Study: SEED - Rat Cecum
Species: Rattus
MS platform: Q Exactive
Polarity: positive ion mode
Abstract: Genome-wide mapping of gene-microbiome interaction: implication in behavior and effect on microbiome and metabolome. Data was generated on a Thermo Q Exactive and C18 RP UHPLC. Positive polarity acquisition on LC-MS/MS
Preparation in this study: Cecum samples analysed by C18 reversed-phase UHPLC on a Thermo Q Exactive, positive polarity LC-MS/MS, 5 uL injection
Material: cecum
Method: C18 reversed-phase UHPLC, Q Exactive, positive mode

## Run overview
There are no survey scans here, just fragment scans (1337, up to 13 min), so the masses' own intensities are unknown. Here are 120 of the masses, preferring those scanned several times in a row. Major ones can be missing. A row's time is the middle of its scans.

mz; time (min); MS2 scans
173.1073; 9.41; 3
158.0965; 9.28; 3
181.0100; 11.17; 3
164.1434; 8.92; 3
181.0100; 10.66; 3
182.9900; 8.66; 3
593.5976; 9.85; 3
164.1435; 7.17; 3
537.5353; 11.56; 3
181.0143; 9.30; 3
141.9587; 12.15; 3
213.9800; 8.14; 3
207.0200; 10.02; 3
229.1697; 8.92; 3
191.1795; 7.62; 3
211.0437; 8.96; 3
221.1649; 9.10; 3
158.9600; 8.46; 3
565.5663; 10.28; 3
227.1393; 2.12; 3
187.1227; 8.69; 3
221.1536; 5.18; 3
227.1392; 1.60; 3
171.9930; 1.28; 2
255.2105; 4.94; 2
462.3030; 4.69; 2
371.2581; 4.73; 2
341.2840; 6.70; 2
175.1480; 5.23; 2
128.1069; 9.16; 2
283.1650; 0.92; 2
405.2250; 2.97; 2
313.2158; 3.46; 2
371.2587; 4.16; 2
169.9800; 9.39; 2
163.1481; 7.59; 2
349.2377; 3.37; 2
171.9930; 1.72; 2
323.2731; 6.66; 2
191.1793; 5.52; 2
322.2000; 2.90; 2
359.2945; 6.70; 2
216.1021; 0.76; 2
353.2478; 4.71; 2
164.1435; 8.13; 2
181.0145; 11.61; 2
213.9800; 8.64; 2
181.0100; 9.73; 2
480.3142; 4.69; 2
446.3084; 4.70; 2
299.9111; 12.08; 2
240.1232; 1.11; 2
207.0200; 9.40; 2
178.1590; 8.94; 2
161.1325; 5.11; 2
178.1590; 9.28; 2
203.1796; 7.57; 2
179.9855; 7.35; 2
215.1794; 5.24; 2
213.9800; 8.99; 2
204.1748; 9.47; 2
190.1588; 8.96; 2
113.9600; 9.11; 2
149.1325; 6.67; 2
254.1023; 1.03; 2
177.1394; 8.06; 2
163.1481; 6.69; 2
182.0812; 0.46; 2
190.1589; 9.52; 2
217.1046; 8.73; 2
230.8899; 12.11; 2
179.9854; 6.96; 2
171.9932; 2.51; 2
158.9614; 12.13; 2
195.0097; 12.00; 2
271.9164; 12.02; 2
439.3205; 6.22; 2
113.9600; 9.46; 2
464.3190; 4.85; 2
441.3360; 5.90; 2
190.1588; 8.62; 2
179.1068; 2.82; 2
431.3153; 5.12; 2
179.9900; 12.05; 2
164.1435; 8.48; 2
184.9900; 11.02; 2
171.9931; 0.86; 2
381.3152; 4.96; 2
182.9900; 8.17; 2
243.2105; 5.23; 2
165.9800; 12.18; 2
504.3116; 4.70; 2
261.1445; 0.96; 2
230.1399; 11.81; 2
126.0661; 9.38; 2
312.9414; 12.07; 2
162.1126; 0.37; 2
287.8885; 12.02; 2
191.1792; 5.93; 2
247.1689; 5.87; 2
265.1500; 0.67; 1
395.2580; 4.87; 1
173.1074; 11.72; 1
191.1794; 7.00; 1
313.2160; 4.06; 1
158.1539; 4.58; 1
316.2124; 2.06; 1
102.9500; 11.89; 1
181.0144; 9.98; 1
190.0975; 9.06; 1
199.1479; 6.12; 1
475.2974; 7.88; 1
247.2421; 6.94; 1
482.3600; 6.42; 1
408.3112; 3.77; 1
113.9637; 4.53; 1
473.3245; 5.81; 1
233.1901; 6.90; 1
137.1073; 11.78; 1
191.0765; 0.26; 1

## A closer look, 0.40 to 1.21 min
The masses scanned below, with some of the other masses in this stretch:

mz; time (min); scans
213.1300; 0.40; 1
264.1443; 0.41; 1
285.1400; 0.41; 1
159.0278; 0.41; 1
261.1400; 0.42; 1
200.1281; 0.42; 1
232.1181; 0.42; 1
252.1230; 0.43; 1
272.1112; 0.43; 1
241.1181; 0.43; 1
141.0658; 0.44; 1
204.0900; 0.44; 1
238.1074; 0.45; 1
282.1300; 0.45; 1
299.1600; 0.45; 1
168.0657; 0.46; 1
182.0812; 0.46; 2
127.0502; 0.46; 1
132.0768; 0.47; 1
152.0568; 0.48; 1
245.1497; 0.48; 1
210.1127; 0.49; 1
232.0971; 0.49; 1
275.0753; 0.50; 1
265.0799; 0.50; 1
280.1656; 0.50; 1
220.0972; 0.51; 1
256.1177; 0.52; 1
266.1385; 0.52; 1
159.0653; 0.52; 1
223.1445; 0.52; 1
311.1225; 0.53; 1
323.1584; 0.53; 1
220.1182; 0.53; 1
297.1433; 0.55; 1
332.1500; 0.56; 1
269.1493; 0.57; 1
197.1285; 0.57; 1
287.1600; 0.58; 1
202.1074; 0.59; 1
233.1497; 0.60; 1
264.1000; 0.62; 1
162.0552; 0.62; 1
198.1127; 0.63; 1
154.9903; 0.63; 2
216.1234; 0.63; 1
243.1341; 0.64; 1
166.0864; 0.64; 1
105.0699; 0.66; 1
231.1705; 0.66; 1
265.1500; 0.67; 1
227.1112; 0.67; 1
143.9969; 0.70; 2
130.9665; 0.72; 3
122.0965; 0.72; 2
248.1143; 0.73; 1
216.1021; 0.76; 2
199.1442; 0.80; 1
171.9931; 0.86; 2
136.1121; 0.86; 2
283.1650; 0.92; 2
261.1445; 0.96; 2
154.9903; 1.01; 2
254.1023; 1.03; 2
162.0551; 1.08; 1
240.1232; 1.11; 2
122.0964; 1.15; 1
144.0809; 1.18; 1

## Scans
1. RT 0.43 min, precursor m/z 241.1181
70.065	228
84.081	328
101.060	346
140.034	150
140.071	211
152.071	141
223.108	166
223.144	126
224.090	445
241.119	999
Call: Losses from the precursor: H2O to 223.108. Tentative composition C11H17N2O4+.

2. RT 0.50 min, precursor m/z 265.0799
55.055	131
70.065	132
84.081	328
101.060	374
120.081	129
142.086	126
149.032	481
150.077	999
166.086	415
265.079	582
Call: [M+Na]+ of C10H14N2O5, probably Thymidine, Cc1cn(C2CC(O)C(CO)O2)c(=O)[nH]c1=O. Class: Pyrimidine nucleosides.
Candidates for C10H14N2O5 [M+Na]+, with the chance of each: 81% Thymidine, Cc1cn(C2CC(O)C(CO)O2)c(=O)[nH]c1=O | 19% something else

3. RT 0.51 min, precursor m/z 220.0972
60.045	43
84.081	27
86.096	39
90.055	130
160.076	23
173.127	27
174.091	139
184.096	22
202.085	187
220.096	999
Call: Losses from the precursor: CH2O2 to 174.091, C2H4O2 to 160.076. The ion is C12H14NO3+.

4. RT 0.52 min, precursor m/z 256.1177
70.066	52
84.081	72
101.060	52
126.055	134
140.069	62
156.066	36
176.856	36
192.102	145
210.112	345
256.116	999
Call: Losses from the precursor: CH2O2 to 210.112, CH2O2 + H2O to 192.102. By mass alone: 156.066 C7H10NO3+, 126.055 C6H8NO2+, 101.060 C5H9O2+, 84.081 C5H10N+, 70.066 C4H8N+. Formula: undetermined. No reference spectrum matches.

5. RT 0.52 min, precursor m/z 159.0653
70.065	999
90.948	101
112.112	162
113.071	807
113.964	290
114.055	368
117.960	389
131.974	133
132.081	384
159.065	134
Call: By mass alone: 114.055 C5H8NO2+, 113.071 C5H9N2O+. Formula: undetermined. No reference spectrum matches.

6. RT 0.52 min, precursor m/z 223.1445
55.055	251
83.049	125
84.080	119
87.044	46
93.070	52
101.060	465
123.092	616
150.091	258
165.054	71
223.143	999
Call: Tentative composition C12H19N2O2+. This scan alone may not settle the call.

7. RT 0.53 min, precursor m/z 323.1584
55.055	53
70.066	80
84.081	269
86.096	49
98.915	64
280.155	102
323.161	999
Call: By mass alone: 86.096 C5H12N+, 84.081 C5H10N+, 70.066 C4H8N+, 55.055 C4H7+. Formula: undetermined. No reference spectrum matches.

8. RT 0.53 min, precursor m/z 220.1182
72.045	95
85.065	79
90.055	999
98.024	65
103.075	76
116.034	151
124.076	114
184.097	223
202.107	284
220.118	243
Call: Losses: H2O (water) to 202.107, H4O2 (two waters) to 184.097. [M+H]+, C9H17NO5, OC(C(=O)NCCC(=O)O)C(C)(C)CO, pantothenic acid [level 2]. Belongs to Organic oxygen compounds > Organooxygen compounds.

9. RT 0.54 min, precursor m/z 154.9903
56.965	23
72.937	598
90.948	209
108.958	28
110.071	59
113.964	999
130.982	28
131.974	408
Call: Likely inorganic or metal-containing ion.

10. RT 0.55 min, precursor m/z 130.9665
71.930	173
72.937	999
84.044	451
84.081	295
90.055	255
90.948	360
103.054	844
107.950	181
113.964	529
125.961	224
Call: Likely iron adduct ion: FeC2H5NO2+.

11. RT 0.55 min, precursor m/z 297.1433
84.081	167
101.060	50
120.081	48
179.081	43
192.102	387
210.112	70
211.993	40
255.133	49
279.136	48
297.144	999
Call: Losses from the precursor: C2H2O to 255.133. The ion is C14H21N2O5+. This scan alone may not settle the call.
Candidates for C14H20N2O5 [M+H]+, with the chance of each: 9% CC(=O)NC(CCCCn1cc(O)c(=O)cc1C)C(=O)O (in silico) | 4% CC(=O)NC(CCCCn1ccc(=O)c(O)c1C)C(=O)O (in silico) | 3% CC(=O)NC(CCCCNCC(=O)c1ccco1)C(=O)O (in silico) | 84% something else

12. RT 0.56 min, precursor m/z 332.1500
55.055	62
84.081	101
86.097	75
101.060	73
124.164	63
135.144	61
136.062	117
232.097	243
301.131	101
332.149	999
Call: Tentative composition C18H22NO5+. This scan alone may not settle the call.
Candidates for C18H21NO5 [M+H]+, with the chance of each: 24% Undulatine, COc1c2c(cc3c1OCO3)C13CCN(C2)C1CC(OC)C1OC13 | 76% something else

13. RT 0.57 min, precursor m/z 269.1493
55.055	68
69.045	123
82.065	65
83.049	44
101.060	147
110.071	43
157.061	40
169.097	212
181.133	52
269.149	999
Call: Tentative composition C13H21N2O4+. This ion alone may not settle the call.

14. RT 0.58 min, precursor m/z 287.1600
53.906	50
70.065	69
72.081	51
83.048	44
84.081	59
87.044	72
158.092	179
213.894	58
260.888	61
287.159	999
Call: Losses from the precursor: C8H13NO5 to 84.081. Tentative composition C13H23N2O5+. This ion alone may not settle the call.

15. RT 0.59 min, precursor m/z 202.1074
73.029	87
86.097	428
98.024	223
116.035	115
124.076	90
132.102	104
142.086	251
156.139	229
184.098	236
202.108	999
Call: Appears at about the same time as scan 8, and together they fit one molecule, C9H17NO5, as [M+H]+ there and [M+H-H2O]+ here. That would make the ion C9H16NO4+.

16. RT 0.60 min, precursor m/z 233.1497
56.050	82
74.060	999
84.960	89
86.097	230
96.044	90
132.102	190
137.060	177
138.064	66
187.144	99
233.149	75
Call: Ion C10H21N2O4+, likely [M+H]+ of C10H20N2O4; structure open. Class: Carboxylic acids and derivatives.

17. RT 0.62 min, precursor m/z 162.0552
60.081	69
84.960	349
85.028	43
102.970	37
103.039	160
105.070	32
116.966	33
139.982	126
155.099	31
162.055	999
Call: The ion is C9H8NO2+.

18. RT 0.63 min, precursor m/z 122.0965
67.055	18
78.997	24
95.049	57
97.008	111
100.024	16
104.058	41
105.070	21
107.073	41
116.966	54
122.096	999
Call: Losses from the precursor: NH3 to 105.070. The ion is C8H12N+.

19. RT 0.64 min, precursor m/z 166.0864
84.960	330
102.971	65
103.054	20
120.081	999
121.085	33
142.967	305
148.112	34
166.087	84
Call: Losses from the precursor: CH2O2 to 120.081. [M+H]+ of C9H11NO2, probably Phenylalanine, NC(Cc1ccccc1)C(=O)O. Class: Carboxylic acids and derivatives.
Candidates for C9H11NO2 [M+H]+, with the chance of each: 85% Phenylalanine, NC(Cc1ccccc1)C(=O)O | 15% something else

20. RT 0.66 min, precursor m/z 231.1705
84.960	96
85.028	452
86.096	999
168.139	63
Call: Ion C11H23N2O3+, likely [M+H]+ of C11H22N2O3; structure open. Class: Carboxylic acids and derivatives.
Candidates for C11H22N2O3 [M+H]+, with the chance of each: 12% H-Ile-Val-OH, CCC(C)C(N)C(=O)NC(C(=O)O)C(C)C | 88% something else

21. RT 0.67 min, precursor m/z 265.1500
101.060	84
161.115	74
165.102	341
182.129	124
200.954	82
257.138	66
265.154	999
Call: Formula: undetermined. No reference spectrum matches.

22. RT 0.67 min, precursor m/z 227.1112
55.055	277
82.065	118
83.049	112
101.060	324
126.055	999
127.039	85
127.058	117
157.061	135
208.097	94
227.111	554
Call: Ion C11H16NO4+, likely [M+H]+ of C11H15NO4; structure open. What was isolated is the M+1 isotope of that ion.

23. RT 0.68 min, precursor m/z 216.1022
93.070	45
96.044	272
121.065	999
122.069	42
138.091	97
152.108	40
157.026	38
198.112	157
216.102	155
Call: Fragments: 121.065 C8H9O+, 96.044 C5H6NO+, 93.070 C7H9+. Tentative composition C13H14NO2+.

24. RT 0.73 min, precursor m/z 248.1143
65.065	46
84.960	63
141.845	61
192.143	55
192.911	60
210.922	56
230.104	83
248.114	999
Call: Losses from the precursor: H2O to 230.104. Tentative composition C11H14N5O2+. This scan alone may not settle the call.

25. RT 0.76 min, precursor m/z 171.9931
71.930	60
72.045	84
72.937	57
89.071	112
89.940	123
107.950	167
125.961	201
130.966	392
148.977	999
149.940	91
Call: Likely inorganic or metal-containing ion.

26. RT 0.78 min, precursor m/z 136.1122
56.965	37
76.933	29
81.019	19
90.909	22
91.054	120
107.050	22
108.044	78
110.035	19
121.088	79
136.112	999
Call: Losses from the precursor: C2H7N to 91.054. The ion is C9H14N+.

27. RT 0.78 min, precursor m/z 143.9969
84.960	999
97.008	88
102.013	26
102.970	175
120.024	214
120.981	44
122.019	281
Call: Likely inorganic or metal-containing ion. This scan alone may not settle the call.

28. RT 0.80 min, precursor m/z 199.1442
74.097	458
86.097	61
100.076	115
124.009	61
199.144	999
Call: Ion C10H19N2O2+, likely [M+H]+ of C10H18N2O2; structure open.

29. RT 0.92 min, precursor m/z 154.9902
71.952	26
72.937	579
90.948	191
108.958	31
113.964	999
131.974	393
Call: Likely inorganic or metal-containing ion.

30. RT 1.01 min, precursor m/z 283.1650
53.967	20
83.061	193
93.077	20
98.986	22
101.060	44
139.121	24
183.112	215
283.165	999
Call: Tentative composition C14H23N2O4+.
Candidates for C14H23N2O4 [M]+, with the chance of each: 16% Cc1n(CCCCC(=O)O)cc[n+]1CCCCC(=O)O (in silico) | 84% something else

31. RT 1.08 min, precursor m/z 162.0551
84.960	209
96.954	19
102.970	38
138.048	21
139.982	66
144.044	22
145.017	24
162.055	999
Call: Likely metal adduct ion.

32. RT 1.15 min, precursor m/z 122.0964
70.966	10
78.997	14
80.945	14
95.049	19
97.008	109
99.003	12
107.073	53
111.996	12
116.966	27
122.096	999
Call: Ion C8H12N+, likely [M+H]+ of C8H11N; structure open.

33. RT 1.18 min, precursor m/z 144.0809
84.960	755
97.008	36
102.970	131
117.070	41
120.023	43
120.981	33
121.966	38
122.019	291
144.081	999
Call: Likely inorganic or metal-containing ion. This scan alone may not settle the call.

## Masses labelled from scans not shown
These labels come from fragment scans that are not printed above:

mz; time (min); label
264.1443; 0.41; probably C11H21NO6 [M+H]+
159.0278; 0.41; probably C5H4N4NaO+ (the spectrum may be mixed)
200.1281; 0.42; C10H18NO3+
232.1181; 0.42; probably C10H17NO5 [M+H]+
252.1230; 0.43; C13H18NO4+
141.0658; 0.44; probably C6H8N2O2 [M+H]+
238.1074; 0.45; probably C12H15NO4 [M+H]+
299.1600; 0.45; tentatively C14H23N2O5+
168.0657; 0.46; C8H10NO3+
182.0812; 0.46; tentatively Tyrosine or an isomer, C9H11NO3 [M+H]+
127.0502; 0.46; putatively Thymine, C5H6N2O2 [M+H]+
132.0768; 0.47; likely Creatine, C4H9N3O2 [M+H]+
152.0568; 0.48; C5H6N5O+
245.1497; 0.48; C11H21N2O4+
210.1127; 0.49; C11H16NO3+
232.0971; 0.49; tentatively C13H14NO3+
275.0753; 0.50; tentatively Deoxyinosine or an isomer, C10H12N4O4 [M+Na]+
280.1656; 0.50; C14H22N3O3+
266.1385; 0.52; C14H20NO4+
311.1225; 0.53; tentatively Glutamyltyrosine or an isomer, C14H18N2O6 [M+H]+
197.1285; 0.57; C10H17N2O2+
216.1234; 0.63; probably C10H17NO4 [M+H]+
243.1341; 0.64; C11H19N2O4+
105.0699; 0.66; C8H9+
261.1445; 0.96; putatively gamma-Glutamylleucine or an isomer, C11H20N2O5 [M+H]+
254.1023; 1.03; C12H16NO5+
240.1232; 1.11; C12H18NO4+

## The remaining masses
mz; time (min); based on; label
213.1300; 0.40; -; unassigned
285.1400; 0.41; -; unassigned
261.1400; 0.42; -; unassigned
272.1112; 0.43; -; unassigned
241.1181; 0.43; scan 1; tentatively C11H17N2O4+
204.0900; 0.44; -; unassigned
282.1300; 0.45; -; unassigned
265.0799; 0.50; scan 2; likely Thymidine, C10H14N2O5 [M+Na]+
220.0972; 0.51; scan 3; C12H14NO3+
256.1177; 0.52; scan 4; unassigned
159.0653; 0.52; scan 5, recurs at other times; unassigned (perhaps background, or a peak's tail)
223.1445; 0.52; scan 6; tentatively C12H19N2O2+
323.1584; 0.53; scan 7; unassigned
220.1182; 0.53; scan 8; putatively pantothenic acid, C9H17NO5 [M+H]+
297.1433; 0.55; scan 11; probably C14H21N2O5+
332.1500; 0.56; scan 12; tentatively C18H22NO5+
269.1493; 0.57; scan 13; tentatively C13H21N2O4+
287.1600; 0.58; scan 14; tentatively C13H23N2O5+
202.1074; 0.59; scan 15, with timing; probably [M+H-H2O]+ of the molecule that gives 220.1182 (putatively pantothenic acid)
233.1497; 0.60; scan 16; probably C10H20N2O4 [M+H]+
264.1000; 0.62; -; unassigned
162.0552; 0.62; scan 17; probably C9H8NO2+
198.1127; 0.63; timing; probably [M+H-H2O]+ of the molecule that gives 216.1234 (C10H17NO4)
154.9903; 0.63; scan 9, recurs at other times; probably an inorganic or metal-containing ion (perhaps background, or a peak's tail)
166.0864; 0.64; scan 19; likely Phenylalanine, C9H11NO2 [M+H]+
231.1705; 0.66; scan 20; probably C11H22N2O3 [M+H]+
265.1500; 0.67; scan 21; unassigned
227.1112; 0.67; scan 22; perhaps an isotope peak of C11H16NO4+
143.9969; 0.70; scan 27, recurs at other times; probably an inorganic or metal-containing ion (perhaps background, or a peak's tail)
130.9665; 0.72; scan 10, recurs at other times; probably an iron adduct ion (perhaps background, or a peak's tail)
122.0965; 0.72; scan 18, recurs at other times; probably C8H12N+ (perhaps background, or a peak's tail)
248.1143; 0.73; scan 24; tentatively C11H14N5O2+
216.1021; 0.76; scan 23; tentatively C13H14NO2+
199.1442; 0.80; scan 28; probably C10H18N2O2 [M+H]+
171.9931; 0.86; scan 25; probably an inorganic or metal-containing ion
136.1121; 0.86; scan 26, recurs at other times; probably C9H14N+ (perhaps background, or a peak's tail)
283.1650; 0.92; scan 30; tentatively C14H23N2O4+
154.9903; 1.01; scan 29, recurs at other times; probably an inorganic or metal-containing ion (perhaps background, or a peak's tail)
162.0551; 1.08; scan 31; probably a metal adduct ion
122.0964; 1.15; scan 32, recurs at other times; probably C8H11N [M+H]+ (perhaps background, or a peak's tail)
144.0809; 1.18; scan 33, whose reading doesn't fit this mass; unassigned

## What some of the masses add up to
- At 0.53 min, 2 masses probably come from one molecule, putatively pantothenic acid (C9H17NO5): 220.1182 [M+H]+ and 202.1074 [M+H-H2O]+.
- At 0.63 min, 2 masses probably come from one molecule, C10H17NO4: 216.1234 [M+H]+ and 198.1127 [M+H-H2O]+.